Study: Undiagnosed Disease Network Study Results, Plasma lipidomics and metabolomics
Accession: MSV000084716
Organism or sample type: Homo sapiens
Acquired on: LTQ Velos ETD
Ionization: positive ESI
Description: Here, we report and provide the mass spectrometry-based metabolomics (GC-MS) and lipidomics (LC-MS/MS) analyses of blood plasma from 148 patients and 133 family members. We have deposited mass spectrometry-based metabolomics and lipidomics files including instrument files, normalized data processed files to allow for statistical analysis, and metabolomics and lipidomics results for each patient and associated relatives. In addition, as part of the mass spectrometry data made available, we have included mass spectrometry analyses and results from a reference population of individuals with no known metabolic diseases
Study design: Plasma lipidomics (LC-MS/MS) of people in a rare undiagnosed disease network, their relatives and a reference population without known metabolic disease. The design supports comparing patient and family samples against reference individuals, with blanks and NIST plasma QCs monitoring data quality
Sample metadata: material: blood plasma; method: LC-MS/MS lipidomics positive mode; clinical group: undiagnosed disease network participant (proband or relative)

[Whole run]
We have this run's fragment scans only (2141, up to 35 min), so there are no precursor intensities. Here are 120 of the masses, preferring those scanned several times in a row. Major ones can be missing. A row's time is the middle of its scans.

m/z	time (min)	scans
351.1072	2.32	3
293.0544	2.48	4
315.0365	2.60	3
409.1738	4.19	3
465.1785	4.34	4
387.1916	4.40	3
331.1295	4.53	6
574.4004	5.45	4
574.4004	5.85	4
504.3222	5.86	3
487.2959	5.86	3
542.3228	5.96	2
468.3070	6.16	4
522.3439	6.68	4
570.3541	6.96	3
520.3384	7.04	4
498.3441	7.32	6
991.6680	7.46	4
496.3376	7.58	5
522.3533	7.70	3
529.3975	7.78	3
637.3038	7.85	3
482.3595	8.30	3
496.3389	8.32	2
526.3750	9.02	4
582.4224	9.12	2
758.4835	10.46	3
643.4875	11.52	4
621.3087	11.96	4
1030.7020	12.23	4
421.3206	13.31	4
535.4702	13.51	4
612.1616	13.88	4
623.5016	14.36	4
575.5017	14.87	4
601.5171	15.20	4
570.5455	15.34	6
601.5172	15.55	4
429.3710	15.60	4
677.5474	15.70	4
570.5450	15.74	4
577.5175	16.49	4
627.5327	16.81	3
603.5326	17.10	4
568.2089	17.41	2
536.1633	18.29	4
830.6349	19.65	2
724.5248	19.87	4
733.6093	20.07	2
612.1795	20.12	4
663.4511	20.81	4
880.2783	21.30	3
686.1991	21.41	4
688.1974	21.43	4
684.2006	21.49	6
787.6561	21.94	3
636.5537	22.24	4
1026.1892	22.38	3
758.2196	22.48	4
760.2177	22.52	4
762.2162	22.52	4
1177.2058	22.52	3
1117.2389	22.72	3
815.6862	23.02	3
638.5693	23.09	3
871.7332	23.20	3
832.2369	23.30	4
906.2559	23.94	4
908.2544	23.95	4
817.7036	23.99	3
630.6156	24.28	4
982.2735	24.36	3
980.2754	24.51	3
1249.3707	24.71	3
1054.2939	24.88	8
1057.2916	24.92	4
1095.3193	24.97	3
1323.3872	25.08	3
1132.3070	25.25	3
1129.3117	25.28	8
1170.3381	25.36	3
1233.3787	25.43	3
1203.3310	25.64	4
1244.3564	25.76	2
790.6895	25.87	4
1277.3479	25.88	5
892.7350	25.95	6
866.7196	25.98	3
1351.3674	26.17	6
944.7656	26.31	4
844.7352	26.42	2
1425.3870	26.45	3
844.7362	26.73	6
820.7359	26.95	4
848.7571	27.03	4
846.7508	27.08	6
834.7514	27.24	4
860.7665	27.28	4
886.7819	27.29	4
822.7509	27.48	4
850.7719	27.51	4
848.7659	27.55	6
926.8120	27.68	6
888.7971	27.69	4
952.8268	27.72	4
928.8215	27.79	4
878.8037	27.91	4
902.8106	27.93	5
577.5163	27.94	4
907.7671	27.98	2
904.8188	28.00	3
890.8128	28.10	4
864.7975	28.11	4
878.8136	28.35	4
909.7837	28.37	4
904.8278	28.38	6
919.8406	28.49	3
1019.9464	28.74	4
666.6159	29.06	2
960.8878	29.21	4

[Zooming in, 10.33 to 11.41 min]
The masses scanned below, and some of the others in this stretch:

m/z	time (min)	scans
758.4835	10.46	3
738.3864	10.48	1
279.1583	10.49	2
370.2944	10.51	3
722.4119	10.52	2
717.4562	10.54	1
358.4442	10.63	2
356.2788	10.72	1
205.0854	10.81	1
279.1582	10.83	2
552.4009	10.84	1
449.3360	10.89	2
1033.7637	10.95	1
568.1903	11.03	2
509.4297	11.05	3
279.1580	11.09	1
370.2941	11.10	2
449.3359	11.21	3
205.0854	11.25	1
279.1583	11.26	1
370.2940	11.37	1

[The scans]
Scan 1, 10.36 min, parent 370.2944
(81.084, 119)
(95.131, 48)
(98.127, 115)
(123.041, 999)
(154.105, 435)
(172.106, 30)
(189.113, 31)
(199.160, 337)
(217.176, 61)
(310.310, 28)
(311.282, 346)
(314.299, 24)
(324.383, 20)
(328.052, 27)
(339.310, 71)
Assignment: Best ion formula, uncertain: C21H40NO4+. This scan alone may not settle the call. Much of the strong signal is not assigned to this ion.

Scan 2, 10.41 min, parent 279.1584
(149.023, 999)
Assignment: Likely formula C16H22O4 ([M+H]+, ion C16H23O4+). Confidence 0.89. Class: Benzene and substituted derivatives.
Ranked candidates for C16H22O4 [M+H]+: Dibutyl phthalate, CCCCOC(=O)c1ccccc1C(=O)OCCCC (0.29); Diisobutyl phthalate, CC(C)COC(=O)c1ccccc1C(=O)OCC(C)C (0.06); Octyl hydrogen phthalate, CCCCCCCCOC(=O)c1ccccc1C(=O)O (0.06); other (0.59)

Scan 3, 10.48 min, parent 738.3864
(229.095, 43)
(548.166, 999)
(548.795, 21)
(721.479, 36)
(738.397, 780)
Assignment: Best ion formula, uncertain: C42H57KN3O6+. Another ion of the same compound would help confirm this. Much of the strong signal is not assigned to this ion.

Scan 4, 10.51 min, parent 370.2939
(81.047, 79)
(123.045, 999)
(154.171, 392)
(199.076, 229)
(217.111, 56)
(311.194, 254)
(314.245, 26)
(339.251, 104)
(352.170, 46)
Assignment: Best ion formula, uncertain: C21H40NO4+.

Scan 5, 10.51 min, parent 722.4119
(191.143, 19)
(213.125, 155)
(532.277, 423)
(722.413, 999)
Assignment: Fragments: 213.125 C13H18NaO+, 191.143 C13H19O+. [M+Na]+ of C42H57N3O6; best candidate, uncertain: Antioxidant TH-1790, Cc1cc(C(C)(C)C)c(O)c(C)c1Cn1c(=O)n(Cc2c(C)cc(C(C)(C)C)c(O)c2C)c(=O)n(Cc2c(C)cc(C(C)(C)C)c(O)c2C)c1=O. Confidence 0.57. Class: Benzene and substituted derivatives.
Ranked candidates for C42H57N3O6 [M+Na]+: Antioxidant TH-1790, Cc1cc(C(C)(C)C)c(O)c(C)c1Cn1c(=O)n(Cc2c(C)cc(C(C)(C)C)c(O)c2C)c(=O)n(Cc2c(C)cc(C(C)(C)C)c(O)c2C)c1=O (0.57); CCc1cc(Cn2c(=O)n(Cc3cc(CC)c(O)c(C(C)(C)C)c3)c(=O)n(Cc3cc(CC)c(O)c(C(C)(C)C)c3)c2=O)cc(C(C)(C)C)c1O (0.04); CC(C)c1cc(Cn2c(=O)n(Cc3cc(C(C)C)c(O)c(C(C)C)c3)c(=O)n(Cc3cc(C(C)C)c(O)c(C(C)C)c3)c2=O)cc(C(C)C)c1O (0.04); other (0.35)

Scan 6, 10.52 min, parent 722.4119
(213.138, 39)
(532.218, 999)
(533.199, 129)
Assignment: Best ion formula, uncertain: C42H57N3NaO6+. This scan alone may not settle the call.

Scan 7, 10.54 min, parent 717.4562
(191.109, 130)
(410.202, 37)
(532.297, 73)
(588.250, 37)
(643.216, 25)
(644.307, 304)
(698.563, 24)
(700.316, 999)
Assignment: Comes out with scan 5, and the two masses fit one molecule, C42H57N3O6, as [M+Na]+ there and [M+NH4]+ here. That would make the ion C42H61N4O6+.

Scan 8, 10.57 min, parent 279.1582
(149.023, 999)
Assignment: [M+H]+ of C16H22O4; a weak lead is Dibutyl phthalate, CCCCOC(=O)c1ccccc1C(=O)OCCCC or something close to it. Confidence 0.52. Class: Benzene and substituted derivatives.

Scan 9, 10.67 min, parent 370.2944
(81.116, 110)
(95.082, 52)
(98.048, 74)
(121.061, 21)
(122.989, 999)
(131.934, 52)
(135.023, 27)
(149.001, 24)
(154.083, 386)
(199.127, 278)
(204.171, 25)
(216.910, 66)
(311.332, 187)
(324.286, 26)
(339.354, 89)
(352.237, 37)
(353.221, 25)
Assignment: Best ion formula, uncertain: C21H40NO4+. This scan alone may not settle the call. Much of the strong signal is not assigned to this ion.

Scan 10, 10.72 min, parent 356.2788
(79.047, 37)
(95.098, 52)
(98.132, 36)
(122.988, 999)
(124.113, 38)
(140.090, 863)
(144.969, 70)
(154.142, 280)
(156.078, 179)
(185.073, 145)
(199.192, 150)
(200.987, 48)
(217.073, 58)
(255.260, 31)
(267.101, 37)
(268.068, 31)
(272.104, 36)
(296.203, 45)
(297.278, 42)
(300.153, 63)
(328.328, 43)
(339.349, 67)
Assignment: Best ion formula, uncertain: C20H38NO4+. This scan alone may not settle the call. Much of the strong signal is not assigned to this ion.

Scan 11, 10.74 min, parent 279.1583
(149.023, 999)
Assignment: Likely formula C16H22O4 ([M+H]+, ion C16H23O4+). Confidence 0.77. Class: Benzene and substituted derivatives.
Ranked candidates for C16H22O4 [M+H]+: Dibutyl phthalate, CCCCOC(=O)c1ccccc1C(=O)OCCCC (0.27); Diisobutyl phthalate, CC(C)COC(=O)c1ccccc1C(=O)OCC(C)C (0.06); Octyl hydrogen phthalate, CCCCCCCCOC(=O)c1ccccc1C(=O)O (0.05); other (0.62)

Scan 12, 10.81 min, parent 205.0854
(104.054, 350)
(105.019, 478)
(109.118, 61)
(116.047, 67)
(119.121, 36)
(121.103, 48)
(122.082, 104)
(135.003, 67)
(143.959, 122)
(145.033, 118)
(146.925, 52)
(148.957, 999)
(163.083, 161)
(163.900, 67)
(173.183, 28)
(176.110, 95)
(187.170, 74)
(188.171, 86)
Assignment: Best ion formula, uncertain: C12H13O3+. This scan alone may not settle the call. Much of the strong signal is not assigned to this ion.

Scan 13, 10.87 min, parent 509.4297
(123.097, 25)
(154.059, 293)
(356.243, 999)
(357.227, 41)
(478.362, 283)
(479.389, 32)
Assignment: Best ion formula, uncertain: C30H57N2O4+. This scan alone may not settle the call. Much of the strong signal is not assigned to this ion.

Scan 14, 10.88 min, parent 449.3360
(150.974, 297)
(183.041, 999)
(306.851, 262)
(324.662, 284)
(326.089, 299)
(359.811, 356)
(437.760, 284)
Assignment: Best ion formula, uncertain: C26H45N2O4+. This scan alone may not settle the call.

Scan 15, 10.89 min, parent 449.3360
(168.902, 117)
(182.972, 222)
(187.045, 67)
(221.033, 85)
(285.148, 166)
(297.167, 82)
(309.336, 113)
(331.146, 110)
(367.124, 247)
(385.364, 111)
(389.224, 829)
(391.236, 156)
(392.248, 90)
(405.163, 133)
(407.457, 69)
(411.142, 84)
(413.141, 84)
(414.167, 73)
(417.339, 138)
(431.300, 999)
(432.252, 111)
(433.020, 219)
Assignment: Best ion formula, uncertain: C26H45N2O4+. This scan alone may not settle the call. Much of the strong signal is not assigned to this ion.

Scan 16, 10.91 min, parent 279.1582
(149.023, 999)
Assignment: Likely formula C16H22O4 ([M+H]+, ion C16H23O4+). Confidence 0.84. Class: Benzene and substituted derivatives.
Ranked candidates for C16H22O4 [M+H]+: Dibutyl phthalate, CCCCOC(=O)c1ccccc1C(=O)OCCCC (0.29); Diisobutyl phthalate, CC(C)COC(=O)c1ccccc1C(=O)OCC(C)C (0.08); Octyl hydrogen phthalate, CCCCCCCCOC(=O)c1ccccc1C(=O)O (0.06); other (0.57)

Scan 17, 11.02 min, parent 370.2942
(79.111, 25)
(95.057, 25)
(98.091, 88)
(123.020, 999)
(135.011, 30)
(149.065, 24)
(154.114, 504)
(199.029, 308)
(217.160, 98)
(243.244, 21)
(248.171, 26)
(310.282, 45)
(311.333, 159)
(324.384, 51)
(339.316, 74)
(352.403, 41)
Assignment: Best ion formula, uncertain: C21H40NO4+. This scan alone may not settle the call. Much of the strong signal is not assigned to this ion.

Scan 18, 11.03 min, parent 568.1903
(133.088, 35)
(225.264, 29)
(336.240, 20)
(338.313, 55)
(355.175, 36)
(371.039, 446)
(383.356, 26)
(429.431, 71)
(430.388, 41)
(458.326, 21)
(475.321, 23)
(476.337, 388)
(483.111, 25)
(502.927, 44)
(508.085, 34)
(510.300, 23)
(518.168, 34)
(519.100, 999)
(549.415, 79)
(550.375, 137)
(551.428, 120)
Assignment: Reads as siloxane background ion. This scan alone may not settle the call. Confidence 0.93.

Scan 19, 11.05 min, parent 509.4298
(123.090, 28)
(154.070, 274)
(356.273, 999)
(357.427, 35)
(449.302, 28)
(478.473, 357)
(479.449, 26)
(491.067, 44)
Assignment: Best ion formula, uncertain: C30H57N2O4+. This scan alone may not settle the call. Much of the strong signal is not assigned to this ion.

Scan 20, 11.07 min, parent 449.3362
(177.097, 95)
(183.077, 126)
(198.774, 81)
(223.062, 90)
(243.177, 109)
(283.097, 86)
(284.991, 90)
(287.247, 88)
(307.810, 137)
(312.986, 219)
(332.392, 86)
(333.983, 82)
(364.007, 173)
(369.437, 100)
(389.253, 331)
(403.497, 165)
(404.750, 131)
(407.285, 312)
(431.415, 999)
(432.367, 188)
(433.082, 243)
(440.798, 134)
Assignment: Best ion formula, uncertain: C26H45N2O4+. This scan alone may not settle the call. Much of the strong signal is not assigned to this ion.

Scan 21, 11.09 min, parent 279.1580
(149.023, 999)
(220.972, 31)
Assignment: Likely formula C16H22O4 ([M+H]+, ion C16H23O4+). Confidence 0.91. Class: Benzene and substituted derivatives.

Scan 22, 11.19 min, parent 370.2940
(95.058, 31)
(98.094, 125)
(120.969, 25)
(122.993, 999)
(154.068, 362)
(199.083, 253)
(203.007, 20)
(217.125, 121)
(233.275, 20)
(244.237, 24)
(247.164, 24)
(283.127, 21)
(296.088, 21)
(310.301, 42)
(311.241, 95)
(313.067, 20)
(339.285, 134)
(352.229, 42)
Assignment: Best ion formula, uncertain: C21H40NO4+. This scan alone may not settle the call. Much of the strong signal is not assigned to this ion.

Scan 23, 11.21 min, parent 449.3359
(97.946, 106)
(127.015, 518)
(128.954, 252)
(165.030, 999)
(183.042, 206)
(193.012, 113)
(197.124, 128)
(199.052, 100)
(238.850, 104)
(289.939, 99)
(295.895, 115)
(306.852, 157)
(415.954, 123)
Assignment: Best ion formula, uncertain: C26H45N2O4+. This scan alone may not settle the call.

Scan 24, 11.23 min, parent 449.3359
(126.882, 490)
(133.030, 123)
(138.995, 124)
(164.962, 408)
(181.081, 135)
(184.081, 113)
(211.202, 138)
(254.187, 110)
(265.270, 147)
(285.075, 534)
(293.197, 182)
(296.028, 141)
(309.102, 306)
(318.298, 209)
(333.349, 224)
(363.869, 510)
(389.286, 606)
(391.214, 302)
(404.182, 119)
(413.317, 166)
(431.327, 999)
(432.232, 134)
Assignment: Losses from the precursor: H2O to 431.327, 2 H2O to 413.317. Assigned ions: 431.327 C26H43N2O3+, 413.317 C26H41N2O2+. Best ion formula, uncertain: C26H45N2O4+. Much of the strong signal is not assigned to this ion.

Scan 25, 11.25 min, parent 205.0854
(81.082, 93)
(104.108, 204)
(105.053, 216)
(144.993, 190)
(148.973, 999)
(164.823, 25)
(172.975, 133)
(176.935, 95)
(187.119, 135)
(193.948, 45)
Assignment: Composition C12H13O3+; not identified further. This scan alone may not settle the call. Much of the strong signal is not assigned to this ion.

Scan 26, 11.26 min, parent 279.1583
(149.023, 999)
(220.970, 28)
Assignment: Likely formula C16H22O4 ([M+H]+, ion C16H23O4+). Confidence 0.77. Class: Benzene and substituted derivatives.
Ranked candidates for C16H22O4 [M+H]+: Dibutyl phthalate, CCCCOC(=O)c1ccccc1C(=O)OCCCC (0.27); Diisobutyl phthalate, CC(C)COC(=O)c1ccccc1C(=O)OCC(C)C (0.07); Octyl hydrogen phthalate, CCCCCCCCOC(=O)c1ccccc1C(=O)O (0.06); other (0.60)

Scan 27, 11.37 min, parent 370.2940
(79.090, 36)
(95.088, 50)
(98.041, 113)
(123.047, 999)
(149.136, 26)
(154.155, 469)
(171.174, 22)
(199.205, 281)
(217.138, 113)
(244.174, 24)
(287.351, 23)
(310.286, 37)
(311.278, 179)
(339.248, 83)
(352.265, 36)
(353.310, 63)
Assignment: Best ion formula, uncertain: C21H40NO4+. Much of the strong signal is not assigned to this ion.

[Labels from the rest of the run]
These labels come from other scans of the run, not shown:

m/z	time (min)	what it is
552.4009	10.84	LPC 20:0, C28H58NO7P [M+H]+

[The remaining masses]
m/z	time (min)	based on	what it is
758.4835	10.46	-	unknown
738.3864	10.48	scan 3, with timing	probably [M+K]+ of the molecule that gives 722.4119 (tentatively Antioxidant TH-1790), usually a lab contaminant
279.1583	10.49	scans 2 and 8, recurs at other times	tentatively Dibutyl phthalate or an isomer, C16H22O4 [M+H]+, usually a lab contaminant (perhaps background, or a peak's tail)
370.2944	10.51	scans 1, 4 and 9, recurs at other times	tentatively C21H40NO4+ (the spectrum may be mixed) (perhaps background, or a peak's tail)
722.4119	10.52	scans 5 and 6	tentatively Antioxidant TH-1790, C42H57N3O6 [M+Na]+, usually a lab contaminant
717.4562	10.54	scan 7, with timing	probably [M+NH4]+ of the molecule that gives 722.4119 (tentatively Antioxidant TH-1790), usually a lab contaminant
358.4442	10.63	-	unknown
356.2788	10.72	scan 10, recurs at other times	tentatively C20H38NO4+ (the spectrum may be mixed) (perhaps background, or a peak's tail)
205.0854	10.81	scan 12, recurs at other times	tentatively C12H13O3+ (the spectrum may be mixed) (perhaps background, or a peak's tail)
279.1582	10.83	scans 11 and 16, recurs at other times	probably C16H22O4 [M+H]+ (perhaps background, or a peak's tail)
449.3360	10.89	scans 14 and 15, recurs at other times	tentatively C26H45N2O4+ (perhaps background, or a peak's tail)
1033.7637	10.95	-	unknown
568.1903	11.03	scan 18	probably a siloxane background ion
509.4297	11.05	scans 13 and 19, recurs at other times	tentatively C30H57N2O4+ (the spectrum may be mixed) (perhaps background, or a peak's tail)
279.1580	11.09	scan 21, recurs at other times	probably C16H22O4 [M+H]+ (perhaps background, or a peak's tail)
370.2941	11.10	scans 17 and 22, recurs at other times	tentatively C21H40NO4+ (the spectrum may be mixed) (perhaps background, or a peak's tail)
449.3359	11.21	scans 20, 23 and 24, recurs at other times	tentatively C26H45N2O4+ (the spectrum may be mixed) (perhaps background, or a peak's tail)
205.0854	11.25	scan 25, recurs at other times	probably C12H13O3+ (the spectrum may be mixed) (perhaps background, or a peak's tail)
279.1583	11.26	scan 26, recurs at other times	probably C16H22O4 [M+H]+ (perhaps background, or a peak's tail)
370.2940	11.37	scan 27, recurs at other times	tentatively C21H40NO4+ (the spectrum may be mixed) (perhaps background, or a peak's tail)

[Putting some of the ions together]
- At 10.52 min, 3 masses probably come from one molecule, tentatively Antioxidant TH-1790 (C42H57N3O6), usually a lab contaminant: 722.4119 [M+Na]+, 717.4562 [M+NH4]+ and 738.3864 [M+K]+.